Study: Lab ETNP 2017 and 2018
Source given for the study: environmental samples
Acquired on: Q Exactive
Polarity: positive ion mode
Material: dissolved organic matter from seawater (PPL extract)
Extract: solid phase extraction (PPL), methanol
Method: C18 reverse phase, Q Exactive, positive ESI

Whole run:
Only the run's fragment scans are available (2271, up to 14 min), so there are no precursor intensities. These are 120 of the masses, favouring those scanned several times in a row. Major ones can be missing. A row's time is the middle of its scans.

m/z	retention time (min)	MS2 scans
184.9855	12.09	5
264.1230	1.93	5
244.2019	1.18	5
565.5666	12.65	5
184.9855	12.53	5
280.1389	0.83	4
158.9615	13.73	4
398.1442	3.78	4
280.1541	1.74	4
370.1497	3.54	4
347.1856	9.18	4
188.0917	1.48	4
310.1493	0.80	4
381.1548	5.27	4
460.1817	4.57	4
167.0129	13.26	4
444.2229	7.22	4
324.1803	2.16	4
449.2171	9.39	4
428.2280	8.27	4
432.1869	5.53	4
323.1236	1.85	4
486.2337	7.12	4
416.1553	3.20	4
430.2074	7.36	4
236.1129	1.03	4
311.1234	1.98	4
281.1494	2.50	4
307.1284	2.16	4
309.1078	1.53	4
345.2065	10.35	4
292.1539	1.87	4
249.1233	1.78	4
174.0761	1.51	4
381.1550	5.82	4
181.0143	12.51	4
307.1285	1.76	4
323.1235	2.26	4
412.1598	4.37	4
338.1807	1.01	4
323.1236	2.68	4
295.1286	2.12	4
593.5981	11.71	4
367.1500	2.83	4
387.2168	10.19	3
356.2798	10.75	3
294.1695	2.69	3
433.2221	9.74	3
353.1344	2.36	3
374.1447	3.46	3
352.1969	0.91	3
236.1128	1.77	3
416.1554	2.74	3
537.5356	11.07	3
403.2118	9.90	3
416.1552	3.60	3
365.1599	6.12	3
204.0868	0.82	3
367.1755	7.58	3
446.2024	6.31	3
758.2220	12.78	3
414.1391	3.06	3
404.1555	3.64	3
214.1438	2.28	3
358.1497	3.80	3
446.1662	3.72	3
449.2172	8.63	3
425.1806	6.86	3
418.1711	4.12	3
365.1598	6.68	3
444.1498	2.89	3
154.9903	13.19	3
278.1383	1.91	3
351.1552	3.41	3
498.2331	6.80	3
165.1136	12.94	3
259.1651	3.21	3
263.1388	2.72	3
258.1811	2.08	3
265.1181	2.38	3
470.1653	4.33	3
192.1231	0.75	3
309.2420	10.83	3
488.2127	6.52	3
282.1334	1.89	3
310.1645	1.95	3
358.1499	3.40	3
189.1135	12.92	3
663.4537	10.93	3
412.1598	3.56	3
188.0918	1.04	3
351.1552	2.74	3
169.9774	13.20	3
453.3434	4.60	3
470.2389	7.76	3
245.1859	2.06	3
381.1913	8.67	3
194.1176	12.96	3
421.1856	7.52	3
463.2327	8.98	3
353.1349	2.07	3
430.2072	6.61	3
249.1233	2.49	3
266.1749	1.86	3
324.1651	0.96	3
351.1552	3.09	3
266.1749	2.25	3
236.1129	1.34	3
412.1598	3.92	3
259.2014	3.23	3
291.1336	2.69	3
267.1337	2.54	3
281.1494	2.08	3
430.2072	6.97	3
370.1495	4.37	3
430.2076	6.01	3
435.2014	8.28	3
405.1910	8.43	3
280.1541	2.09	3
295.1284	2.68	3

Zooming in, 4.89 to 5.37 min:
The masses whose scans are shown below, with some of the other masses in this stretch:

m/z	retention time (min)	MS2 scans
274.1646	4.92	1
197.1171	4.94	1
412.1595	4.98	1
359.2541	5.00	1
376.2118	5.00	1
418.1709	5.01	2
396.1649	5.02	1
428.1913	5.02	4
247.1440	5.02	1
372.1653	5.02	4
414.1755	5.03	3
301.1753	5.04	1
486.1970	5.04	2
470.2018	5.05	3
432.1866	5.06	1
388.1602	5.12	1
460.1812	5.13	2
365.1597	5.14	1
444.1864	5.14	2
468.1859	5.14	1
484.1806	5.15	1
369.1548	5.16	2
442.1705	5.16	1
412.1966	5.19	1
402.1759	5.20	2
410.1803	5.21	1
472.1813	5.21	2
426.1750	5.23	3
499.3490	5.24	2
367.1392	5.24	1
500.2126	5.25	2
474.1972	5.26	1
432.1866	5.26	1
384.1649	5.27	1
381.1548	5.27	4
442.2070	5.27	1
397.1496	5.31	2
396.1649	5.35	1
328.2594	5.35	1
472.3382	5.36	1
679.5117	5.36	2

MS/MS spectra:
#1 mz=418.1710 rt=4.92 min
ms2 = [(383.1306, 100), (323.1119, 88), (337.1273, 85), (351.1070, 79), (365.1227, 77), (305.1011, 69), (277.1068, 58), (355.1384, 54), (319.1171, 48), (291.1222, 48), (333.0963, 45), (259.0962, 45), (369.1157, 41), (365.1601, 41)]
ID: C18H28NO10+; most likely C18H24O10 as [M+NH4]+. No structure assigned.
Assigned peaks:
  259.0962 C15H15O4+
  277.1068 C15H17O5+
  291.1222 C16H19O5+
  305.1011 C16H17O6+
  319.1171 C17H19O6+
  323.1119 C16H19O7+
  333.0963 C17H17O7+
  337.1273 C17H21O7+
  351.1070 C17H19O8+
  355.1384 C17H23O8+ loss of CH5NO2
  365.1227 C18H21O8+ loss of 2 H2O + NH3

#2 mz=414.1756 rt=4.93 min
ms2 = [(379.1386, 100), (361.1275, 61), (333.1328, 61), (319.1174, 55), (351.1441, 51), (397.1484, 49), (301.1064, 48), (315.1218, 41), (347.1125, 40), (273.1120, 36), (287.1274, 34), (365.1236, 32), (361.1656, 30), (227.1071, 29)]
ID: C19H28NO9+; most likely C19H24O9 as [M+NH4]+. No structure assigned.
Assigned peaks:
  227.1071 C15H15O2+
  273.1120 C16H17O4+
  287.1274 C17H19O4+
  301.1064 C17H17O5+
  315.1218 C18H19O5+
  319.1174 C17H19O6+
  333.1328 C18H21O6+
  347.1125 C18H19O7+
  351.1441 C18H23O7+ loss of CH5NO2
  361.1275 C19H21O7+ loss of 2 H2O + NH3
  365.1236 C18H21O8+
  379.1386 C19H23O8+ loss of H2O + NH3
  397.1484 C19H25O9+ loss of NH3

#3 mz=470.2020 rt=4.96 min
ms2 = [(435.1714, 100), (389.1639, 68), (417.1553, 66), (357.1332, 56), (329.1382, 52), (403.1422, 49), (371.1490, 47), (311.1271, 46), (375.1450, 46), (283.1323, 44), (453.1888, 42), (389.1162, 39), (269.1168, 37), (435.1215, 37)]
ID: Ion formula C22H32NO10+; adduct and structure open.

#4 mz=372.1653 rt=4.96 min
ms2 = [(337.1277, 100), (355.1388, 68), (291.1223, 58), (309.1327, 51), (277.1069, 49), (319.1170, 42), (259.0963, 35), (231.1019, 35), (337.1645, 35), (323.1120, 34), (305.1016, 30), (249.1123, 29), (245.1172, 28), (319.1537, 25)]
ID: C17H26NO8+; most likely C17H22O8 as [M+NH4]+. No structure assigned.
Assigned peaks:
  231.1019 C14H15O3+
  245.1172 C15H17O3+
  249.1123 C14H17O4+ loss of C3H9NO4
  259.0963 C15H15O4+
  277.1069 C15H17O5+
  291.1223 C16H19O5+
  305.1016 C16H17O6+
  309.1327 C16H21O6+ loss of CH5NO2
  319.1170 C17H19O6+ loss of 2 H2O + NH3
  323.1120 C16H19O7+
  337.1277 C17H21O7+ loss of H2O + NH3
  355.1388 C17H23O8+ loss of NH3

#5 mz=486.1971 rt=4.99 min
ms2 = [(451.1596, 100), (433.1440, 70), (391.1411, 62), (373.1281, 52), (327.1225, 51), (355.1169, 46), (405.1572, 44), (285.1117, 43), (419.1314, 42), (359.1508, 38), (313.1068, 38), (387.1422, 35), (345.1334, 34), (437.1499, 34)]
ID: C22H32NO11+; most likely C22H28O11 as [M+NH4]+. No structure assigned.

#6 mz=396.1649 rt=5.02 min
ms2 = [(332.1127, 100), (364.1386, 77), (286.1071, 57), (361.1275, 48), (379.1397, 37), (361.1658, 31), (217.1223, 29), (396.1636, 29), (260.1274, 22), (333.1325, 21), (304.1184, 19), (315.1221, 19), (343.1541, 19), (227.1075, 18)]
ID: Best ion formula, uncertain: C19H26NO8+.
Assigned peaks:
  217.1223 C14H17O2+ loss of C5H9NO6
  227.1075 C15H15O2+ loss of C4H11NO6
  260.1274 C15H18NO3+ loss of C4H8O5
  286.1071 C16H16NO4+
  304.1184 C16H18NO5+ loss of C3H8O3
  315.1221 C18H19O5+
  332.1127 C17H18NO6+
  333.1325 C18H21O6+ loss of CH5NO2
  361.1275 C19H21O7+ loss of H2O + NH3
  364.1386 C18H22NO7+ loss of CH4O
  379.1397 C19H23O8+ loss of NH3
  396.1636 C19H26NO8+ (precursor)

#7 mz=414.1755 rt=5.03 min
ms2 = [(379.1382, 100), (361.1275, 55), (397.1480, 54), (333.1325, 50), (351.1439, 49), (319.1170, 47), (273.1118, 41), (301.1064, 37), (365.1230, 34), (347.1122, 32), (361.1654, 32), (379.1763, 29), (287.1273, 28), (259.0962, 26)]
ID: C19H28NO9+; most likely C19H24O9 as [M+NH4]+. No structure assigned.
Assigned peaks:
  273.1118 C16H17O4+
  287.1273 C17H19O4+
  301.1064 C17H17O5+
  319.1170 C17H19O6+
  333.1325 C18H21O6+
  347.1122 C18H19O7+
  351.1439 C18H23O7+ loss of CH5NO2
  361.1275 C19H21O7+ loss of 2 H2O + NH3
  365.1230 C18H21O8+
  379.1382 C19H23O8+ loss of H2O + NH3
  397.1480 C19H25O9+ loss of NH3

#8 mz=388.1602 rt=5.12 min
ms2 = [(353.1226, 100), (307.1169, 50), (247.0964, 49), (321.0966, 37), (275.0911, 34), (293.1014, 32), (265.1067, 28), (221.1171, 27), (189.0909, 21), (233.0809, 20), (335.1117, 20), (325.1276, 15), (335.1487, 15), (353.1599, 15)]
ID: C17H26NO9+; most likely C17H22O9 as [M+NH4]+. No structure assigned. Class: Prenol lipids.
Assigned peaks:
  189.0909 C12H13O2+ loss of C5H13NO7
  221.1171 C13H17O3+ loss of C4H9NO6
  247.0964 C14H15O4+
  265.1067 C14H17O5+ loss of C3H9NO4
  275.0911 C15H15O5+
  293.1014 C15H17O6+
  307.1169 C16H19O6+
  321.0966 C16H17O7+
  325.1276 C16H21O7+ loss of CH5NO2
  335.1117 C17H19O7+ loss of 2 H2O + NH3
  353.1226 C17H21O8+ loss of H2O + NH3

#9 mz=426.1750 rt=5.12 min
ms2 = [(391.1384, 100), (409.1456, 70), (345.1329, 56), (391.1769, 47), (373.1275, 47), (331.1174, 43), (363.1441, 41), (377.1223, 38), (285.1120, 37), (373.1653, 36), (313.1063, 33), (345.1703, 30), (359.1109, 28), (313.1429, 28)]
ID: Ion formula C20H28NO9+; adduct and structure open.
Assigned peaks:
  285.1120 C17H17O4+
  313.1063 C18H17O5+
  313.1429 C19H21O4+
  331.1174 C18H19O6+
  345.1329 C19H21O6+
  359.1109 C19H19O7+
  363.1441 C19H23O7+ loss of CH5NO2
  373.1275 C20H21O7+ loss of 2 H2O + NH3
  377.1223 C19H21O8+
  391.1384 C20H23O8+ loss of H2O + NH3

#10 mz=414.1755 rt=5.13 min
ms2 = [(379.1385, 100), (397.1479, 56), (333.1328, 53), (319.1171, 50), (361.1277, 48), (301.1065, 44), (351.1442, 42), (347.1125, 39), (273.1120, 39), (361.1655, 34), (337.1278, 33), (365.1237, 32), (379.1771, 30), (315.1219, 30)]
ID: C19H28NO9+; most likely C19H24O9 as [M+NH4]+. No structure assigned.
Assigned peaks:
  273.1120 C16H17O4+
  301.1065 C17H17O5+
  315.1219 C18H19O5+
  319.1171 C17H19O6+
  333.1328 C18H21O6+
  337.1278 C17H21O7+ loss of C2H7NO2
  347.1125 C18H19O7+
  351.1442 C18H23O7+ loss of CH5NO2
  361.1277 C19H21O7+ loss of 2 H2O + NH3
  365.1237 C18H21O8+
  379.1385 C19H23O8+ loss of H2O + NH3
  397.1479 C19H25O9+ loss of NH3

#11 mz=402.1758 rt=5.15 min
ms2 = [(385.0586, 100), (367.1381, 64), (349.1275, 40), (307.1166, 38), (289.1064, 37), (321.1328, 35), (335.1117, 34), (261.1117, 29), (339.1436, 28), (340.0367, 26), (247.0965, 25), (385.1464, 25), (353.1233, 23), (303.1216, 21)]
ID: C18H28NO9+; most likely C18H24O9 as [M+NH4]+. No structure assigned.
Assigned peaks:
  261.1117 C15H17O4+
  289.1064 C16H17O5+
  303.1216 C17H19O5+
  307.1166 C16H19O6+
  321.1328 C17H21O6+
  335.1117 C17H19O7+
  339.1436 C17H23O7+ loss of CH5NO2
  349.1275 C18H21O7+ loss of 2 H2O + NH3
  353.1233 C17H21O8+
  367.1381 C18H23O8+ loss of H2O + NH3

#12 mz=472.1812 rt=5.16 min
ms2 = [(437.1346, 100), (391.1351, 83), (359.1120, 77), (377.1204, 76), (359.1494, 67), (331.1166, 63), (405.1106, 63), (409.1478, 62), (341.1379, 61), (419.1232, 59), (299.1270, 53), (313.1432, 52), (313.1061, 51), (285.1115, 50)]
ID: C21H30NO11+; most likely C21H26O11 as [M+NH4]+. No structure assigned.
Assigned peaks:
  299.1270 C18H19O4+
  313.1061 C18H17O5+
  313.1432 C19H21O4+
  331.1166 C18H19O6+
  341.1379 C20H21O5+
  359.1120 C19H19O7+
  359.1494 C20H23O6+
  409.1478 C20H25O9+ loss of CH5NO2

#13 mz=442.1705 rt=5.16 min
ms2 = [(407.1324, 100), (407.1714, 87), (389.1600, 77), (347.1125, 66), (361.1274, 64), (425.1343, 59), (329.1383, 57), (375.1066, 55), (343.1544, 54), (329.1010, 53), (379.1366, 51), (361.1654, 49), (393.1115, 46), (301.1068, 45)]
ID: C20H28NO10+; most likely C20H24O10 as [M+NH4]+. No structure assigned.
Assigned peaks:
  301.1068 C17H17O5+
  329.1010 C18H17O6+
  329.1383 C19H21O5+
  347.1125 C18H19O7+
  361.1274 C19H21O7+
  375.1066 C19H19O8+
  407.1324 C20H23O9+ loss of H2O + NH3

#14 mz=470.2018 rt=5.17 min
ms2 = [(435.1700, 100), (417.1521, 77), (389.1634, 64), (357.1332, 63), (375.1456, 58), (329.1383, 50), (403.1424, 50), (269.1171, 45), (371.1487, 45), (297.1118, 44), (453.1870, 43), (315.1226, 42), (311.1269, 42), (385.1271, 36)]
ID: Ion formula C22H32NO10+; adduct and structure open.

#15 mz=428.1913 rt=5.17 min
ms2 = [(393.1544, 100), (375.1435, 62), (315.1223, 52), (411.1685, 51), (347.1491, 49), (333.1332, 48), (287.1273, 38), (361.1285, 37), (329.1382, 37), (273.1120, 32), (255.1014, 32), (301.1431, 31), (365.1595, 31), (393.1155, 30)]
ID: C20H30NO9+; most likely C20H26O9 as [M+NH4]+. No structure assigned.
Assigned peaks:
  287.1273 C17H19O4+
  301.1431 C18H21O4+
  315.1223 C18H19O5+
  329.1382 C19H21O5+
  333.1332 C18H21O6+
  347.1491 C19H23O6+
  361.1285 C19H21O7+
  365.1595 C19H25O7+ loss of CH5NO2
  375.1435 C20H23O7+ loss of 2 H2O + NH3
  393.1544 C20H25O8+ loss of H2O + NH3

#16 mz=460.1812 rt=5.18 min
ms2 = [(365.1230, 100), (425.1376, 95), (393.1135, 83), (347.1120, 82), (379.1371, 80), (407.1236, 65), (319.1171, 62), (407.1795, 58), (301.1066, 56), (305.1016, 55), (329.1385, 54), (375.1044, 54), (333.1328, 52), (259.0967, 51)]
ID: Ion formula C20H30NO11+; adduct and structure open.
Assigned peaks:
  301.1066 C17H17O5+
  319.1171 C17H19O6+
  329.1385 C19H21O5+
  333.1328 C18H21O6+
  347.1120 C18H19O7+
  365.1230 C18H21O8+
  379.1371 C19H23O8+
  407.1795 C17H29NO10+•

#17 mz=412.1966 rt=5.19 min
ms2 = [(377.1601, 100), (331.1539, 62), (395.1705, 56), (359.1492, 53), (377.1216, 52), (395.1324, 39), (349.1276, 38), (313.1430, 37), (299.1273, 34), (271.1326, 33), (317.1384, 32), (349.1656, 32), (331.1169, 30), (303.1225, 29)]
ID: C20H30NO8+; most likely C20H26O8 as [M+NH4]+. No structure assigned.
Assigned peaks:
  271.1326 C17H19O3+
  299.1273 C18H19O4+
  303.1225 C17H19O5+
  313.1430 C19H21O4+
  317.1384 C18H21O5+
  331.1169 C18H19O6+
  331.1539 C19H23O5+
  349.1276 C18H21O7+
  349.1656 C19H25O6+ loss of CH5NO2
  359.1492 C20H23O6+ loss of 2 H2O + NH3
  377.1601 C20H25O7+ loss of H2O + NH3
  395.1705 C20H27O8+ loss of NH3

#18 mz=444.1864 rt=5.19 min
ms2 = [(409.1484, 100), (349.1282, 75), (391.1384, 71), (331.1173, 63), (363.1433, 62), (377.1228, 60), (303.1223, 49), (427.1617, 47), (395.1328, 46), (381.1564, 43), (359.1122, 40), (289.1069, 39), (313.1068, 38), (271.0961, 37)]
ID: C20H30NO10+; most likely C20H26O10 as [M+NH4]+. No structure assigned.
Assigned peaks:
  303.1223 C17H19O5+
  313.1068 C18H17O5+
  331.1173 C18H19O6+
  349.1282 C18H21O7+
  359.1122 C19H19O7+
  363.1433 C19H23O7+
  377.1228 C19H21O8+
  391.1384 C20H23O8+ loss of 2 H2O + NH3
  395.1328 C19H23O9+
  409.1484 C20H25O9+ loss of H2O + NH3
  427.1617 C20H27O10+ loss of NH3

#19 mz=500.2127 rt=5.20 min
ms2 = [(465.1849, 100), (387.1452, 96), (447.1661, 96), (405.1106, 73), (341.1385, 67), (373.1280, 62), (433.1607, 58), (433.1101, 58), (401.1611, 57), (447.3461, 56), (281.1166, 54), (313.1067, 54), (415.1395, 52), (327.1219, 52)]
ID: Ion formula C23H34NO11+; adduct and structure open.
Assigned peaks:
  341.1385 C20H21O5+
  373.1280 C20H21O7+
  387.1452 C21H23O7+
  401.1611 C22H25O7+
  415.1395 C22H23O8+
  447.1661 C23H27O9+ loss of 2 H2O + NH3

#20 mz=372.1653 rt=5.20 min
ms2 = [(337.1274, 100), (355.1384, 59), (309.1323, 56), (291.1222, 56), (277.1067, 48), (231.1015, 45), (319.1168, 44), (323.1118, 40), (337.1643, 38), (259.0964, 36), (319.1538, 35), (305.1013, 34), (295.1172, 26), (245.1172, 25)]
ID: C17H26NO8+; most likely C17H22O8 as [M+NH4]+. No structure assigned.
Assigned peaks:
  231.1015 C14H15O3+
  245.1172 C15H17O3+
  259.0964 C15H15O4+
  277.1067 C15H17O5+
  291.1222 C16H19O5+
  295.1172 C15H19O6+ loss of C2H7NO2
  305.1013 C16H17O6+
  309.1323 C16H21O6+ loss of CH5NO2
  319.1168 C17H19O6+ loss of 2 H2O + NH3
  323.1118 C16H19O7+
  337.1274 C17H21O7+ loss of H2O + NH3
  355.1384 C17H23O8+ loss of NH3

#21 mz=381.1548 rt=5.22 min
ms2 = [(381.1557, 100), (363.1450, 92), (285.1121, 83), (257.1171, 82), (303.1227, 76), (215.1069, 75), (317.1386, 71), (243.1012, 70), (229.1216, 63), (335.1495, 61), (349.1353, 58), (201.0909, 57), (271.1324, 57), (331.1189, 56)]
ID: Ion formula C19H25O8+; adduct and structure open.
Assigned peaks:
  201.0909 C13H13O2+ loss of C6H12O6
  215.1069 C14H15O2+ loss of C5H10O6
  229.1216 C15H17O2+ loss of C4H8O6
  243.1012 C15H15O3+ loss of C4H10O5
  257.1171 C16H17O3+ loss of C3H8O5
  271.1324 C17H19O3+ loss of C2H6O5
  285.1121 C17H17O4+
  303.1227 C17H19O5+ loss of C2H6O3
  317.1386 C18H21O5+ loss of CH2O2 + H2O
  331.1189 C18H19O6+
  335.1495 C18H23O6+ loss of CH2O2
  363.1450 C19H23O7+ loss of H2O
  381.1557 C19H25O8+ (precursor)

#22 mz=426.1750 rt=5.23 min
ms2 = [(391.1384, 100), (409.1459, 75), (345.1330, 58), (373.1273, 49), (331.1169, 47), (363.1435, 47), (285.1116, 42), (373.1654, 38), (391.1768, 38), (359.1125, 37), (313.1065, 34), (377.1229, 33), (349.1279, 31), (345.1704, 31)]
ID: Ion formula C20H28NO9+; adduct and structure open.
Assigned peaks:
  285.1116 C17H17O4+
  313.1065 C18H17O5+
  331.1169 C18H19O6+
  345.1330 C19H21O6+
  349.1279 C18H21O7+ loss of C2H7NO2
  359.1125 C19H19O7+
  363.1435 C19H23O7+ loss of CH5NO2
  373.1273 C20H21O7+ loss of 2 H2O + NH3
  377.1229 C19H21O8+
  391.1384 C20H23O8+ loss of H2O + NH3

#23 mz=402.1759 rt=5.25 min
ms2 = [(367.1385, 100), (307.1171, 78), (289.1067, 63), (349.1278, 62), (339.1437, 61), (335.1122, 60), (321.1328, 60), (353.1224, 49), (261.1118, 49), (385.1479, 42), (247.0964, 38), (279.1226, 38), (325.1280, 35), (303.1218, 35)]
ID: C18H28NO9+; most likely C18H24O9 as [M+NH4]+. No structure assigned.
Assigned peaks:
  261.1118 C15H17O4+
  279.1226 C15H19O5+ loss of C3H9NO4
  289.1067 C16H17O5+
  303.1218 C17H19O5+
  307.1171 C16H19O6+
  321.1328 C17H21O6+
  325.1280 C16H21O7+ loss of C2H7NO2
  335.1122 C17H19O7+
  339.1437 C17H23O7+ loss of CH5NO2
  349.1278 C18H21O7+ loss of 2 H2O + NH3
  353.1224 C17H21O8+
  367.1385 C18H23O8+ loss of H2O + NH3
  385.1479 C18H25O9+ loss of NH3

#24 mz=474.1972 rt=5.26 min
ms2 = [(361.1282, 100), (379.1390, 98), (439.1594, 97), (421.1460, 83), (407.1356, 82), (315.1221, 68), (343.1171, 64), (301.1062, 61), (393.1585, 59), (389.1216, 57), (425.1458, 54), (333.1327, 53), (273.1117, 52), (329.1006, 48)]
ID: C21H32NO11+; most likely C21H28O11 as [M+NH4]+. No structure assigned.
Assigned peaks:
  315.1221 C18H19O5+
  329.1006 C18H17O6+
  333.1327 C18H21O6+
  343.1171 C19H19O6+
  361.1282 C19H21O7+
  379.1390 C19H23O8+
  389.1216 C20H21O8+
  407.1356 C20H23O9+
  425.1458 C20H25O10+
  439.1594 C21H27O10+ loss of H2O + NH3

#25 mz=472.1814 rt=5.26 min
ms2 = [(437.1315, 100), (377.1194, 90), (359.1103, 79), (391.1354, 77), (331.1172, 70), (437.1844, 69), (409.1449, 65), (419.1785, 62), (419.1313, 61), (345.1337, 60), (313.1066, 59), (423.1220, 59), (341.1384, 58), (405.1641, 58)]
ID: Ion formula C21H30NO11+; adduct and structure open.

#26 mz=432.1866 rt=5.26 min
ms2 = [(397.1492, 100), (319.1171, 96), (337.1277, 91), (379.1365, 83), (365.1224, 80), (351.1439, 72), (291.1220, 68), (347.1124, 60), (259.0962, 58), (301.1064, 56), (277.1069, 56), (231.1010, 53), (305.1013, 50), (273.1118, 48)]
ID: C19H30NO10+; most likely C19H26O10 as [M+NH4]+. No structure assigned.
Assigned peaks:
  231.1010 C14H15O3+
  273.1118 C16H17O4+
  291.1220 C16H19O5+
  301.1064 C17H17O5+
  305.1013 C16H17O6+
  319.1171 C17H19O6+
  337.1277 C17H21O7+
  347.1124 C18H19O7+
  351.1439 C18H23O7+
  365.1224 C18H21O8+
  397.1492 C19H25O9+ loss of H2O + NH3

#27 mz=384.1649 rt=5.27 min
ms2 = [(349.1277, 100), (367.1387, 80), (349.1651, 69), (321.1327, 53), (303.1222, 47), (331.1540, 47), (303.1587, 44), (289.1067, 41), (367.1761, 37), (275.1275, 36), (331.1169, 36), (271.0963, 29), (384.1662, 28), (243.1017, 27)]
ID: Ion formula C18H26NO8+; adduct and structure open.
Assigned peaks:
  243.1017 C15H15O3+
  271.0963 C16H15O4+
  275.1275 C16H19O4+ loss of C2H7NO4
  289.1067 C16H17O5+
  303.1222 C17H19O5+
  321.1327 C17H21O6+ loss of CH5NO2
  331.1169 C18H19O6+ loss of 2 H2O + NH3
  349.1277 C18H21O7+ loss of H2O + NH3
  367.1387 C18H23O8+ loss of NH3
  384.1662 C18H26NO8+ (precursor)

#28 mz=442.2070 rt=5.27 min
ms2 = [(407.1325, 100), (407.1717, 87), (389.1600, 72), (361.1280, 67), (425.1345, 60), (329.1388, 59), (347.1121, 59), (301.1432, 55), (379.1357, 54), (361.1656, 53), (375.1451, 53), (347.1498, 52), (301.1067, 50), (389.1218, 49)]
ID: Ion formula C21H32NO9+; adduct and structure open.
Assigned peaks:
  301.1432 C18H21O4+
  329.1388 C19H21O5+
  347.1121 C18H19O7+
  347.1498 C19H23O6+
  361.1280 C19H21O7+
  361.1656 C20H25O6+
  375.1451 C20H23O7+
  389.1600 C21H25O7+ loss of 2 H2O + NH3
  407.1717 C21H27O8+ loss of H2O + NH3

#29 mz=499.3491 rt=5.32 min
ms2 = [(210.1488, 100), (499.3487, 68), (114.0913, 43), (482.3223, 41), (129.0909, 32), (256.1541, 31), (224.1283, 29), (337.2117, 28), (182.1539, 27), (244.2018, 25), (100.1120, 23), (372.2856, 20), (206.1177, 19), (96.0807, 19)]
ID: C25H47N4O6+; most likely C25H46N4O6 as [M+H]+. No structure assigned. Class: Fatty Acyls.
Assigned peaks:
  96.0807 C6H10N+
  100.1120 C6H14N+
  114.0913 C6H12NO+
  129.0909 C7H13O2+
  182.1539 C11H20NO+
  206.1177 C12H16NO2+
  210.1488 C12H20NO2+
  224.1283 C12H18NO3+
  244.2018 C12H26N3O2+
  256.1541 C13H22NO4+
  337.2117 C18H29N2O4+ loss of C7H18N2O2
  372.2856 C19H38N3O4+ loss of C6H9NO2
  482.3223 C25H44N3O6+ loss of NH3
  499.3487 C25H47N4O6+ (precursor)

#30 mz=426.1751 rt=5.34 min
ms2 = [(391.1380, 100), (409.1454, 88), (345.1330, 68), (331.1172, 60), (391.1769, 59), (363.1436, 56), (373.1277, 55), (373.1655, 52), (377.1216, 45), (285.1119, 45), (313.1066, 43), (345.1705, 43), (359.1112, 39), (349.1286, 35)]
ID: Ion formula C20H28NO9+; adduct and structure open.
Assigned peaks:
  285.1119 C17H17O4+
  313.1066 C18H17O5+
  331.1172 C18H19O6+
  345.1330 C19H21O6+
  349.1286 C18H21O7+ loss of C2H7NO2
  359.1112 C19H19O7+
  363.1436 C19H23O7+ loss of CH5NO2
  373.1277 C20H21O7+ loss of 2 H2O + NH3
  377.1216 C19H21O8+
  391.1380 C20H23O8+ loss of H2O + NH3

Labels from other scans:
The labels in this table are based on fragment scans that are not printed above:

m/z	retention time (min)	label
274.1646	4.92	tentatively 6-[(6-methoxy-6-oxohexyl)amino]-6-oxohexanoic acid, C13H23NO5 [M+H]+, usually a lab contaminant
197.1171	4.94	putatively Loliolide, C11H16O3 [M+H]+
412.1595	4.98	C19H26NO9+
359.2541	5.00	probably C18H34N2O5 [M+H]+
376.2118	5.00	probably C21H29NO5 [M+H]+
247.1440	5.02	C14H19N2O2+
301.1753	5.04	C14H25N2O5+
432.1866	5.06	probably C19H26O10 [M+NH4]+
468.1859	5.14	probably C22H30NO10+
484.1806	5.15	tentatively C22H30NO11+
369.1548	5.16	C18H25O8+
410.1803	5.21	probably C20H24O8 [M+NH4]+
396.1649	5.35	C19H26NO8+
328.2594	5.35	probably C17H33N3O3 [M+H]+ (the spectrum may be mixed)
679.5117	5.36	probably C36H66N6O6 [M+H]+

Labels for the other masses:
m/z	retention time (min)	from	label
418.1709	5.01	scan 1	probably C18H24O10 [M+NH4]+
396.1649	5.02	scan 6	tentatively C19H26NO8+
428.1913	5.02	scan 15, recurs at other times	probably C20H26O9 [M+NH4]+ (perhaps background, or a peak's tail)
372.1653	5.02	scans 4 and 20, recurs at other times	probably C17H22O8 [M+NH4]+ (perhaps background, or a peak's tail)
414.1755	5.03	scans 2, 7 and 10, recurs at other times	probably C19H24O9 [M+NH4]+ (perhaps background, or a peak's tail)
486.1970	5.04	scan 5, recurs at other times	probably C22H28O11 [M+NH4]+ (perhaps background, or a peak's tail)
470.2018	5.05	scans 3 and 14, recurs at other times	probably C22H32NO10+ (perhaps background, or a peak's tail)
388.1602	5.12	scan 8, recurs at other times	probably C17H22O9 [M+NH4]+ (perhaps background, or a peak's tail)
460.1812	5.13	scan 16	C20H30NO11+
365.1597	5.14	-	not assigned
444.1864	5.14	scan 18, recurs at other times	probably C20H26O10 [M+NH4]+ (perhaps background, or a peak's tail)
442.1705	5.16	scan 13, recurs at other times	probably C20H24O10 [M+NH4]+ (perhaps background, or a peak's tail)
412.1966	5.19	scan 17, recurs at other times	probably C20H26O8 [M+NH4]+ (perhaps background, or a peak's tail)
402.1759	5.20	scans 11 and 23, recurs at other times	probably C18H24O9 [M+NH4]+ (perhaps background, or a peak's tail)
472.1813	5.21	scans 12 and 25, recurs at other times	probably C21H26O11 [M+NH4]+ (perhaps background, or a peak's tail)
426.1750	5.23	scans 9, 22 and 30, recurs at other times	C20H28NO9+ (perhaps background, or a peak's tail)
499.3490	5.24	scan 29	probably C25H46N4O6 [M+H]+
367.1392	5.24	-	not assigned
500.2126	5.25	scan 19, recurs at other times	C23H34NO11+ (perhaps background, or a peak's tail)
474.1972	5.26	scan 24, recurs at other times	probably C21H28O11 [M+NH4]+ (perhaps background, or a peak's tail)
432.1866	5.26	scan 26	probably C19H26O10 [M+NH4]+
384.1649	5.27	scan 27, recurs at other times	C18H26NO8+ (perhaps background, or a peak's tail)
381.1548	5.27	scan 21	C19H25O8+
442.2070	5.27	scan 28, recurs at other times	C21H32NO9+ (perhaps background, or a peak's tail)
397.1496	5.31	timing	probably [M+H-H2O]+ of the molecule that gives 432.1866 (C19H26O10)
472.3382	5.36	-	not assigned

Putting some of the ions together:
- At 5.26 min, 2 masses probably come from one molecule, C19H26O10: 432.1866 [M+NH4]+ and 397.1496 [M+H-H2O]+.